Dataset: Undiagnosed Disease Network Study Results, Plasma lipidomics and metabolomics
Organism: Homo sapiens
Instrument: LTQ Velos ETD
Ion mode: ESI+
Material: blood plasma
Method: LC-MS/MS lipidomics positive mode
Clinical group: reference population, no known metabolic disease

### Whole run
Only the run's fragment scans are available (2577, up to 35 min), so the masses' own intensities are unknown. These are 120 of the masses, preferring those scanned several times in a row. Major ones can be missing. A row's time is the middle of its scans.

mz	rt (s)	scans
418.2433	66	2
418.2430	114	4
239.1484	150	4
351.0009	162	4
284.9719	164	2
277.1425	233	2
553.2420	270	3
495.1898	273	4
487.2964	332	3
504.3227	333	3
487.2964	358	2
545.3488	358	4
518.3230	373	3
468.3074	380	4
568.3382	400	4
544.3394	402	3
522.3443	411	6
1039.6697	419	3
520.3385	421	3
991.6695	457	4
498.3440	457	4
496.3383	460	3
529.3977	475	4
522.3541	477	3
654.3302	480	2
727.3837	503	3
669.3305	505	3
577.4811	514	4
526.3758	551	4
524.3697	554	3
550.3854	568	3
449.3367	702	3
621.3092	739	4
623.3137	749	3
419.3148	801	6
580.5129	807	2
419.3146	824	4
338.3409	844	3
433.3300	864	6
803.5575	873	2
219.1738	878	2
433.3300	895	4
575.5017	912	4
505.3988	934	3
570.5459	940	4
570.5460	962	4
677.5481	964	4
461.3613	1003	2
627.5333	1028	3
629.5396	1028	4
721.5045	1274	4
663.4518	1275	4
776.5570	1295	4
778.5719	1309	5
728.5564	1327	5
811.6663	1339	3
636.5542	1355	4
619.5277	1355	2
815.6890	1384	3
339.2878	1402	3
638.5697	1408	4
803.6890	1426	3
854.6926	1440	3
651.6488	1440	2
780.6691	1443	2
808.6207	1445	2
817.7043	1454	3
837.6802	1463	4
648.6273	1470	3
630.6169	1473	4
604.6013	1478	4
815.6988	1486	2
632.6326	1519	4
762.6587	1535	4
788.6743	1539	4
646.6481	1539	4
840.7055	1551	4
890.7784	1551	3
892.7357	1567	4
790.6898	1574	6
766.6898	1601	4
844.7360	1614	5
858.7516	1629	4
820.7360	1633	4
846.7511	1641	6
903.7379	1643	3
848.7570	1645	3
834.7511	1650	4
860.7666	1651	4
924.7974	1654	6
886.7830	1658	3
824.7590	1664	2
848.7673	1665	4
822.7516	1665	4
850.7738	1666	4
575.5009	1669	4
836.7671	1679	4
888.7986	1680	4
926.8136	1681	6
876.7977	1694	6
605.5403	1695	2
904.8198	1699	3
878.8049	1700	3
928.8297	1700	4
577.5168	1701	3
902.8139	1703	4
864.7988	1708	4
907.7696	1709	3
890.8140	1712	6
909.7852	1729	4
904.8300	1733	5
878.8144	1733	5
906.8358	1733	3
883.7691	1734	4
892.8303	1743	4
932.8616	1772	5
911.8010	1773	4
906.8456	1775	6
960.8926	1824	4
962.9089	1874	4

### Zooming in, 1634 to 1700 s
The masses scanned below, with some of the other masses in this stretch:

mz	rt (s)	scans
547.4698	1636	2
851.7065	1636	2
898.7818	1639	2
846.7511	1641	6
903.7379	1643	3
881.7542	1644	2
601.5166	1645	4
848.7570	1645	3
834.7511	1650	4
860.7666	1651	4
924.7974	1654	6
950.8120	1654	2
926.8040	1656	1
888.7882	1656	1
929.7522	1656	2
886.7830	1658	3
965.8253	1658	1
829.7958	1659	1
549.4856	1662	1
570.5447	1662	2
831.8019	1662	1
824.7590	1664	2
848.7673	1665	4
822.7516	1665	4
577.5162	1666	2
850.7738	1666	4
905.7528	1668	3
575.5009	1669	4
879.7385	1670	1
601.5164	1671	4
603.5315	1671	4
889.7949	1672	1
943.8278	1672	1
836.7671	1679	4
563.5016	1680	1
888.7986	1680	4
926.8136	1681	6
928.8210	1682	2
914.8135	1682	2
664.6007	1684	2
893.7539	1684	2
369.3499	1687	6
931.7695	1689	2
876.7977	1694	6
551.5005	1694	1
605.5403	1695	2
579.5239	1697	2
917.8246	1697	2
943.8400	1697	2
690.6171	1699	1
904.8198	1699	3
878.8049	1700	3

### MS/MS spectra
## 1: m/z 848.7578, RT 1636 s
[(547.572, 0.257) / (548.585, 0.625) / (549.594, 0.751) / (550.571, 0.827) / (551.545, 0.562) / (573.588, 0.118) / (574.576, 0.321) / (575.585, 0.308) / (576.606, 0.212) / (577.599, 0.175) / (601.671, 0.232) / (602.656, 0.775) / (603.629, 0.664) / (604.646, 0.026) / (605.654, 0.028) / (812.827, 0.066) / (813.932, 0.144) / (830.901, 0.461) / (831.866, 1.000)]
Tentative composition C53H100NO6+. The selected precursor is its M+2 isotope peak.

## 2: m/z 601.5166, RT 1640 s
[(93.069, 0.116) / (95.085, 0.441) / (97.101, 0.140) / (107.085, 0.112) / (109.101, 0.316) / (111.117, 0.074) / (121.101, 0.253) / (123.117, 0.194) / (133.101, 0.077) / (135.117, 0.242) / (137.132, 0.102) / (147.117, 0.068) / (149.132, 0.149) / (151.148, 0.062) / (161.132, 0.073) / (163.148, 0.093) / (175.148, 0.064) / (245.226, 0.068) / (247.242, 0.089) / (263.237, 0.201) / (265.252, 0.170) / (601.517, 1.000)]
Tentative composition C39H69O4+.
Annotated peaks:
  93.069 C7H9+
  95.085 C7H11+
  97.101 C7H13+
  107.085 C8H11+
  109.101 C8H13+
  111.117 C8H15+
  121.101 C9H13+
  123.117 C9H15+
  133.101 C10H13+
  135.117 C10H15+
  137.132 C10H17+
  147.117 C11H15+
  149.132 C11H17+
  151.148 C11H19+
  161.132 C12H17+
  163.148 C12H19+
  175.148 C13H19+
  245.226 C18H29+
  247.242 C18H31+
  263.237 C18H31O+
  265.252 C18H33O+
  601.517 C39H69O4+ (precursor)

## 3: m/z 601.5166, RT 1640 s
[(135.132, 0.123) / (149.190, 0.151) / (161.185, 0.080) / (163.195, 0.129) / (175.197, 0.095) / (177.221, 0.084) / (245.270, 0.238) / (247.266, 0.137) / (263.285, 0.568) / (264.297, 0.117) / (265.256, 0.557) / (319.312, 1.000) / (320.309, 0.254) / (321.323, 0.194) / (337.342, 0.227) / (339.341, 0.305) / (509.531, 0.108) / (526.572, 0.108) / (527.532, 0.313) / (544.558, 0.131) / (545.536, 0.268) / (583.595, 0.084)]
Tentative composition C39H69O4+. This scan alone may not settle the call.

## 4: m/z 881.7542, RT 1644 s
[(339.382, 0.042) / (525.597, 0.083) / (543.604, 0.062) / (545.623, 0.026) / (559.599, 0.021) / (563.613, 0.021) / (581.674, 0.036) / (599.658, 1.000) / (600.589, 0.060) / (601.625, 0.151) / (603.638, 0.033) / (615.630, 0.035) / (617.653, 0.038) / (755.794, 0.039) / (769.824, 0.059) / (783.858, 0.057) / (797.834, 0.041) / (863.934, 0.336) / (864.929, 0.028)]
Composition C57H101O6+; not identified further. This scan alone may not settle the call.

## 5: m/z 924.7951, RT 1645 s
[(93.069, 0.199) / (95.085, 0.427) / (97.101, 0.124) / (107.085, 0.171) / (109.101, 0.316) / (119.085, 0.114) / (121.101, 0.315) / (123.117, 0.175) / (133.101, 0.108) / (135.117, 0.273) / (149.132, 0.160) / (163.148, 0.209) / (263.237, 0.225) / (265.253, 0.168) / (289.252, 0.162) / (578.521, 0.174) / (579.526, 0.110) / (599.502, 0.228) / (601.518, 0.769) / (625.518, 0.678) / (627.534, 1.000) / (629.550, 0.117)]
triacylglycerol; TG 56:6; C59H102O6; [M+NH4]+. Only the total of carbons and double bonds is known.
Annotated peaks:
  93.069 C7H9+
  95.085 C7H11+
  97.101 C7H13+
  107.085 C8H11+
  109.101 C8H13+
  119.085 C9H11+
  121.101 C9H13+
  123.117 C9H15+
  133.101 C10H13+
  135.117 C10H15+
  149.132 C11H17+
  163.148 C12H19+
  263.237 C18H31O+
  265.253 C18H33O+
  289.252 C20H33O+
  599.502 C39H67O4+
  601.518 C39H69O4+
  625.518 C41H69O4+
  627.534 C41H71O4+
  629.550 C41H73O4+

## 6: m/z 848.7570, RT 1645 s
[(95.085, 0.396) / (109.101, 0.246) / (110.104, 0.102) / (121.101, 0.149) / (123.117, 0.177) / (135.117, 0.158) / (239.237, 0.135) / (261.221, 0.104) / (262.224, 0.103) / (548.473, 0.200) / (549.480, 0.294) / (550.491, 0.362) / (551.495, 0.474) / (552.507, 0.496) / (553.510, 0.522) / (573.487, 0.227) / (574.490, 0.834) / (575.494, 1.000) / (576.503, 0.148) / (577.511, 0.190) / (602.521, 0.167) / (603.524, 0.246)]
Composition C53H100NO6+; not identified further. The selected precursor is its M+2 isotope peak.

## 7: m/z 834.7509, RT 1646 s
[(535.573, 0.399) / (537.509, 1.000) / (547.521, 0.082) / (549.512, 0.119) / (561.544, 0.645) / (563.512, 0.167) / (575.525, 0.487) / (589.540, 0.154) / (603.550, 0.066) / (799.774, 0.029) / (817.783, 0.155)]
Tentative composition C52H100NO6+.
Annotated peaks:
  575.525 C34H71O6+
  589.540 C35H73O6+

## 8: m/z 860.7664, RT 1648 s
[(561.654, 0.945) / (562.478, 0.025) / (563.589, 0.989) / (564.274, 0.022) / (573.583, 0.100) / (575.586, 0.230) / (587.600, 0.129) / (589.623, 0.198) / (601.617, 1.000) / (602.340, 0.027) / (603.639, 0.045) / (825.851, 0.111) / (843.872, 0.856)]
Tentative composition C54H102NO6+. This scan alone may not settle the call.

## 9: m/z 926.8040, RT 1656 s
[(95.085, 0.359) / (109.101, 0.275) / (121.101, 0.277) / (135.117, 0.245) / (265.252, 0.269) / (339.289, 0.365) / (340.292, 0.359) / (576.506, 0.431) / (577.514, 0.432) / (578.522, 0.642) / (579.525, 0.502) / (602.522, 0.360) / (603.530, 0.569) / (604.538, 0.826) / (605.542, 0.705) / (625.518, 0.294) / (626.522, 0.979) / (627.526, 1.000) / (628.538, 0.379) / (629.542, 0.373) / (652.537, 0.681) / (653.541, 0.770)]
Composition C59H106NO6+; not identified further. The selected precursor is its M+2 isotope peak.

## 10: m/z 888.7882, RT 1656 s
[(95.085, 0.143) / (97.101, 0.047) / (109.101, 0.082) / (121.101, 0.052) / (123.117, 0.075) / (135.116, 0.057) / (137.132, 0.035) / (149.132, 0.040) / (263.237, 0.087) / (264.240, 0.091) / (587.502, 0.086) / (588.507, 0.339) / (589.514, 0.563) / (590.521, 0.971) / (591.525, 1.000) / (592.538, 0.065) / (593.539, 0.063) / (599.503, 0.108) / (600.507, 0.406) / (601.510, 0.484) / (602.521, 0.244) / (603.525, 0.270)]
Composition C56H104NO6+; not identified further. The selected precursor is its M+2 isotope peak.

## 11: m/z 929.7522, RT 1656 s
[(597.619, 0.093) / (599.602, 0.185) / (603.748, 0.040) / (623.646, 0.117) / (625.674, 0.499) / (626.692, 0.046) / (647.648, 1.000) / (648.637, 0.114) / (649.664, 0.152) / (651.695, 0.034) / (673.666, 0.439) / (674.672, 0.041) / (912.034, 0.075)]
Elutes with scan 5, and together they fit one molecule, C59H102O6, as [M+NH4]+ there and [M+Na]+ here. So this ion is probably C59H102NaO6+.
Annotated peaks:
  647.648 C47H83+
  649.664 C47H85+

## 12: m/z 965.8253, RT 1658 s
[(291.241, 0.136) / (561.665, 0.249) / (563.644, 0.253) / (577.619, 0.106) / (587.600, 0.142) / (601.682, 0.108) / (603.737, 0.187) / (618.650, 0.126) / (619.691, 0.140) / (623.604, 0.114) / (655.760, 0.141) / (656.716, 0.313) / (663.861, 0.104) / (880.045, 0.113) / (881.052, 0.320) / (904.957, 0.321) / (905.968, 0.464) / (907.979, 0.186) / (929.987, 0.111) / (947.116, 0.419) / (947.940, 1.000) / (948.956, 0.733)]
Tentative composition C61H109N2O6+. This ion alone may not settle the call.

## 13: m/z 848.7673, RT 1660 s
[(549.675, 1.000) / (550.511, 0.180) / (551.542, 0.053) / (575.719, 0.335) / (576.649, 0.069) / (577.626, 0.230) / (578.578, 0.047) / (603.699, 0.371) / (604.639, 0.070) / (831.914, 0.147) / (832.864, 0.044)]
Tentative composition C53H102NO6+. This scan alone may not settle the call.

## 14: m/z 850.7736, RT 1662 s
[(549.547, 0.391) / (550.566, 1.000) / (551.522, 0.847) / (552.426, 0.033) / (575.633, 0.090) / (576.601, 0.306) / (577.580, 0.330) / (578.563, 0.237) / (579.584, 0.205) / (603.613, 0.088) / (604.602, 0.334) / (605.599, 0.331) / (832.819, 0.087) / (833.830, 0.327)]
Tentative composition C53H102NO6+. The selected precursor is its M+2 isotope peak.

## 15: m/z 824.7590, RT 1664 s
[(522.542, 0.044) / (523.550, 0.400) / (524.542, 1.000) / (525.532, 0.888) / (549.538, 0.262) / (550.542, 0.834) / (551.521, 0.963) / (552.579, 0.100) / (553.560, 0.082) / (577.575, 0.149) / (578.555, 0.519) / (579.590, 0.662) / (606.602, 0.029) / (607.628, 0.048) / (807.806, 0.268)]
Tentative composition C51H100NO6+. The selected precursor is its M+2 isotope peak.

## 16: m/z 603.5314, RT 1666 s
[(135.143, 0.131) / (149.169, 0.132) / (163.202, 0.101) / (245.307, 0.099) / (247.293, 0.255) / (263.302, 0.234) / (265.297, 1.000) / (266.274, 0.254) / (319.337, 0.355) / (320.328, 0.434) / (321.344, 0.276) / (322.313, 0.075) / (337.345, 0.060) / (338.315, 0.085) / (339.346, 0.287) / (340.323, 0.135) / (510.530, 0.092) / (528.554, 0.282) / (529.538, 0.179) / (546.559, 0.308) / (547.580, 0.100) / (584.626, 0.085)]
Tentative composition C39H71O4+. This scan alone may not settle the call.

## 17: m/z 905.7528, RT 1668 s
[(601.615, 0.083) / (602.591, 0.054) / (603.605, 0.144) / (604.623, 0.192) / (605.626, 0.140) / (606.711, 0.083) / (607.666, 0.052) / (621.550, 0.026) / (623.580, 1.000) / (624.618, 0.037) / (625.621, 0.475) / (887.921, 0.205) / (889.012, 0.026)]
Tentative composition C59H101O6+. This scan alone may not settle the call.

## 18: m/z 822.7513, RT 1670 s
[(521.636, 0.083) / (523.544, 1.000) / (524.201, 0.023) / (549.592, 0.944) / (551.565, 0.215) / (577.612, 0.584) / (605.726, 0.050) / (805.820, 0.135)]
Composition C51H100NO6+; not identified further. This scan alone may not settle the call.

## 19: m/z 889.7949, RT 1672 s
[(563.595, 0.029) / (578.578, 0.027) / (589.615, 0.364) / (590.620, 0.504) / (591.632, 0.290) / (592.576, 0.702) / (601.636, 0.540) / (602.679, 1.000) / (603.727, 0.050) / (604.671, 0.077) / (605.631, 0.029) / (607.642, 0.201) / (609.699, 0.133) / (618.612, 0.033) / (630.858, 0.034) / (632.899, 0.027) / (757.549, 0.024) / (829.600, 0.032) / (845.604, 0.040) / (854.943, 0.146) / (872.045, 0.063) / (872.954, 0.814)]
Tentative composition C55H105N2O6+. This ion alone may not settle the call.

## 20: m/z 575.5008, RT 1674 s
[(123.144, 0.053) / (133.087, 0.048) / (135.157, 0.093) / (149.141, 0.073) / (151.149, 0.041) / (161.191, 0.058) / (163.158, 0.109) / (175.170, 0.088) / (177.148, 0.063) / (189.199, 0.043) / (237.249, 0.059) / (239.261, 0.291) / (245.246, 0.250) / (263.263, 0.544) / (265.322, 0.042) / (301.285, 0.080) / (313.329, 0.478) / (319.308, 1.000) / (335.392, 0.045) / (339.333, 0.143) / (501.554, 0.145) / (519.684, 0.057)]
Composition C37H67O4+; not identified further. This scan alone may not settle the call.

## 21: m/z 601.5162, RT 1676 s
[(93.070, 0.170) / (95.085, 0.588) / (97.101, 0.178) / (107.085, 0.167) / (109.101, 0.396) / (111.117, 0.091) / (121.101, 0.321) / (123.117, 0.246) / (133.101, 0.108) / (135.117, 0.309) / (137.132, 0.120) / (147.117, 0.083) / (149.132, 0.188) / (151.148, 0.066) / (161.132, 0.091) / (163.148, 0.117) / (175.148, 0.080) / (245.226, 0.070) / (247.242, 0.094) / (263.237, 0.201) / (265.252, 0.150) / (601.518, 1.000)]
Likely formula C39H70O5 ([M+H-H2O]+, ion C39H69O4+).
Annotated peaks:
  93.070 C7H9+
  95.085 C7H11+
  97.101 C7H13+
  107.085 C8H11+
  109.101 C8H13+
  111.117 C8H15+
  121.101 C9H13+
  123.117 C9H15+
  133.101 C10H13+
  135.117 C10H15+
  137.132 C10H17+
  147.117 C11H15+
  149.132 C11H17+
  151.148 C11H19+
  161.132 C12H17+
  163.148 C12H19+
  175.148 C13H19+
  245.226 C18H29+
  247.242 C18H31+
  263.237 C18H31O+
  265.252 C18H33O+
  601.518 C39H69O4+ (precursor)

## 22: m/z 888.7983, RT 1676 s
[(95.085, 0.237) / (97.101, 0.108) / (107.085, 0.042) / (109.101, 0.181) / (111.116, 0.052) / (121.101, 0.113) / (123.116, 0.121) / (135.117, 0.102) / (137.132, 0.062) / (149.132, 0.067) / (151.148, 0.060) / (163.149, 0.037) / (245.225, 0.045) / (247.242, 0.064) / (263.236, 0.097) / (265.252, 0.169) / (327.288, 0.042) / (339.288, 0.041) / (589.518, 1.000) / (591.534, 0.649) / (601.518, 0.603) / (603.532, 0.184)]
Lipid: TG 53:3 (C56H102O6, [M+NH4]+).
Annotated peaks:
  95.085 C7H11+
  97.101 C7H13+
  107.085 C8H11+
  109.101 C8H13+
  111.116 C8H15+
  121.101 C9H13+
  123.116 C9H15+
  135.117 C10H15+
  137.132 C10H17+
  149.132 C11H17+
  151.148 C11H19+
  245.225 C18H29+
  247.242 C18H31+
  263.236 C18H31O+
  265.252 C18H33O+
  327.288 C20H39O3+
  339.288 C21H39O3+
  589.518 C38H69O4+
  591.534 C38H71O4+
  601.518 C39H69O4+
  603.532 C39H71O4+

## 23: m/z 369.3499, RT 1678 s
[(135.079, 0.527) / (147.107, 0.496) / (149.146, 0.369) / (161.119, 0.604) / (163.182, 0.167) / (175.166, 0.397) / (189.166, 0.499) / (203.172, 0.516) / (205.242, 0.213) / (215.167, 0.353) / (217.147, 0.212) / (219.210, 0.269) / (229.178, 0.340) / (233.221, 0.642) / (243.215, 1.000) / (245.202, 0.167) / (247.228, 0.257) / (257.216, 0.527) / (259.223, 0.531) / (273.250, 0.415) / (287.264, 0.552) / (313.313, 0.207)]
Tentative composition C27H45+. This scan alone may not settle the call. Much of the strong signal is not assigned to this ion.

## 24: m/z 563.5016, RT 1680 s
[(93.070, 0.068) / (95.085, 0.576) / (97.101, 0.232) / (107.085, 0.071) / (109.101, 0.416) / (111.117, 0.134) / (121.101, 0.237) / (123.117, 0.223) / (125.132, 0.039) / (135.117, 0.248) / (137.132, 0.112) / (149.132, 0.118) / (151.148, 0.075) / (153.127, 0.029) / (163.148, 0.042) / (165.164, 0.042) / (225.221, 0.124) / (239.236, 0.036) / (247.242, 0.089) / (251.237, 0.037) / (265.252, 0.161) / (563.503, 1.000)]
Composition C36H67O4+; not identified further.
Annotated peaks:
  93.070 C7H9+
  95.085 C7H11+
  97.101 C7H13+
  107.085 C8H11+
  109.101 C8H13+
  111.117 C8H15+
  121.101 C9H13+
  123.117 C9H15+
  125.132 C9H17+
  135.117 C10H15+
  137.132 C10H17+
  149.132 C11H17+
  151.148 C11H19+
  153.127 C10H17O+
  163.148 C12H19+
  165.164 C12H21+
  225.221 C15H29O+
  239.236 C16H31O+
  247.242 C18H31+
  251.237 C17H31O+
  265.252 C18H33O+
  563.503 C36H67O4+ (precursor)

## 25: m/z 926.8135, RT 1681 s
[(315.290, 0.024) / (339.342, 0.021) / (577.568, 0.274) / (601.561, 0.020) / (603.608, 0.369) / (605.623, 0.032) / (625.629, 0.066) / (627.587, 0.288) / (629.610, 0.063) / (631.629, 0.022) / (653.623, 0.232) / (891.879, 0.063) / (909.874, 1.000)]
Tentative composition C59H108NO6+.

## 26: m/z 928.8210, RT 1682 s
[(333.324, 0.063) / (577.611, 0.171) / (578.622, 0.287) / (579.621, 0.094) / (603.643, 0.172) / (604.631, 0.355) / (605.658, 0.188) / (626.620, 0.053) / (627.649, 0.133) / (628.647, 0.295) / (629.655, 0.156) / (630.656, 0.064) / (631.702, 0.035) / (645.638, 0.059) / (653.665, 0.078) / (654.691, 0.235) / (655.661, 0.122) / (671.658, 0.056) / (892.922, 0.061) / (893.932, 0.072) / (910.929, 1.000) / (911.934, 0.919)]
Composition C59H108NO6+; not identified further. The selected precursor is its M+2 isotope peak.

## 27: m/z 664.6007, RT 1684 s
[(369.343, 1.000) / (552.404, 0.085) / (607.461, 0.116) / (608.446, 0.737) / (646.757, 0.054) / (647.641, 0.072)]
Tentative composition C45H78NO2+. Much of the strong signal is not assigned to this ion.

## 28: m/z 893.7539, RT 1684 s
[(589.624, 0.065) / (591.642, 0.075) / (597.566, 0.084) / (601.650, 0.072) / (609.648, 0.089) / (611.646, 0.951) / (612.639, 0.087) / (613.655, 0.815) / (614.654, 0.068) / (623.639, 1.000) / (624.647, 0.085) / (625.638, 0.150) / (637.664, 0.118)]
Appears at about the same time as scan 22, and the two masses fit one molecule, C56H102O6, as [M+NH4]+ there and [M+Na]+ here. That would make the ion C56H102NaO6+.

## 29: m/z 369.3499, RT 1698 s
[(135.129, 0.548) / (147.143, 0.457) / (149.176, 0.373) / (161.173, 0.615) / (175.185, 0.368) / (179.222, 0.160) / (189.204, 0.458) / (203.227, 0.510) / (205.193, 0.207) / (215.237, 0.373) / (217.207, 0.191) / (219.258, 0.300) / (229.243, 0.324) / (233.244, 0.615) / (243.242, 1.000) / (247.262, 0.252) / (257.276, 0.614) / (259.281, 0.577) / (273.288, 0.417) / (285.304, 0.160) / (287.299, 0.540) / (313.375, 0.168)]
Composition C27H45+; not identified further. This scan alone may not settle the call. Much of the strong signal is not assigned to this ion.

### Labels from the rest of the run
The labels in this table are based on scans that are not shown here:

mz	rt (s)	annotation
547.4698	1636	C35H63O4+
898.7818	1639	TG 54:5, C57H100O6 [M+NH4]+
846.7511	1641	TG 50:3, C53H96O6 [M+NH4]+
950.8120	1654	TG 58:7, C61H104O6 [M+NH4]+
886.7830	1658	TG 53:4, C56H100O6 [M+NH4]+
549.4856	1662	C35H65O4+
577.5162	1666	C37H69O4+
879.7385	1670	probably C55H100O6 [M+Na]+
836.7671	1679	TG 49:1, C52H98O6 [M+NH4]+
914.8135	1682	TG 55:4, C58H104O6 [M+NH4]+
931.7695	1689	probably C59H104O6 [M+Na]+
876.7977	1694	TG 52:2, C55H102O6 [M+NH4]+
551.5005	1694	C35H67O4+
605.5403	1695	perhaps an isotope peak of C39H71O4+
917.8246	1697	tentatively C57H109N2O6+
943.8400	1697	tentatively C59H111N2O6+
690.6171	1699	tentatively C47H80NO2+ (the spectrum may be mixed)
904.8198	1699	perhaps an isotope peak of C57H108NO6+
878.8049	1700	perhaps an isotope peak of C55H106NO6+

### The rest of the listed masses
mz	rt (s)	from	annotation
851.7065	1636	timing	probably [M+Na]+ of the molecule that gives 846.7511 (TG 50:3)
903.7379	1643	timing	probably [M+Na]+ of the molecule that gives 898.7818 (TG 54:5)
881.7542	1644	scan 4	probably C57H101O6+
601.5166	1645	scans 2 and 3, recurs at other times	tentatively C39H69O4+ (perhaps background, or a peak's tail)
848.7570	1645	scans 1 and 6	perhaps an isotope peak of C53H100NO6+
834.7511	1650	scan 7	tentatively C52H100NO6+
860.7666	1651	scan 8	tentatively C54H102NO6+
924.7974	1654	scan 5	TG 56:6, C59H102O6 [M+NH4]+
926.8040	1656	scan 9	perhaps an isotope peak of C59H106NO6+
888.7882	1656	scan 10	perhaps an isotope peak of C56H104NO6+
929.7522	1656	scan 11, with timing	probably [M+Na]+ of the molecule that gives 924.7974 (TG 56:6)
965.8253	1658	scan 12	tentatively C61H109N2O6+
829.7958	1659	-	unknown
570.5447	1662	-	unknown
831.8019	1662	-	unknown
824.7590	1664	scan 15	perhaps an isotope peak of C51H100NO6+
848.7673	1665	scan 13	tentatively C53H102NO6+
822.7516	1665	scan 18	probably C51H100NO6+
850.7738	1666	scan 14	perhaps an isotope peak of C53H102NO6+
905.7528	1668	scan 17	tentatively C59H101O6+
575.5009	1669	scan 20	probably C37H67O4+
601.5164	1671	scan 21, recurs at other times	probably C39H70O5 [M+H-H2O]+ (perhaps background, or a peak's tail)
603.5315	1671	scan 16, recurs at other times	tentatively C39H71O4+ (perhaps background, or a peak's tail)
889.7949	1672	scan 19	tentatively C55H105N2O6+
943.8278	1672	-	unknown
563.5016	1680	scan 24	C36H67O4+
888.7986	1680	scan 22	TG 53:3, C56H102O6 [M+NH4]+
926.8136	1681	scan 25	tentatively C59H108NO6+
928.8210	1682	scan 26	perhaps an isotope peak of C59H108NO6+
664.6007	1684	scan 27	tentatively C45H78NO2+ (the spectrum may be mixed)
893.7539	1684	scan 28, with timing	probably [M+Na]+ of the molecule that gives 888.7986 (TG 53:3)
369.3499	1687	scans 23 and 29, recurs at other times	tentatively C27H45+ (the spectrum may be mixed) (perhaps background, or a peak's tail)
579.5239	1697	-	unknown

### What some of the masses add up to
- At 1639 s, 2 masses probably come from one molecule, TG 54:5 (C57H100O6): 898.7818 [M+NH4]+ and 903.7379 [M+Na]+.
- At 1641 s, 2 masses probably come from one molecule, TG 50:3 (C53H96O6): 846.7511 [M+NH4]+ and 851.7065 [M+Na]+.
- At 1654 s, 2 masses probably come from one molecule, TG 56:6 (C59H102O6): 924.7974 [M+NH4]+ and 929.7522 [M+Na]+.
- At 1680 s, 2 masses probably come from one molecule, TG 53:3 (C56H102O6): 888.7986 [M+NH4]+ and 893.7539 [M+Na]+.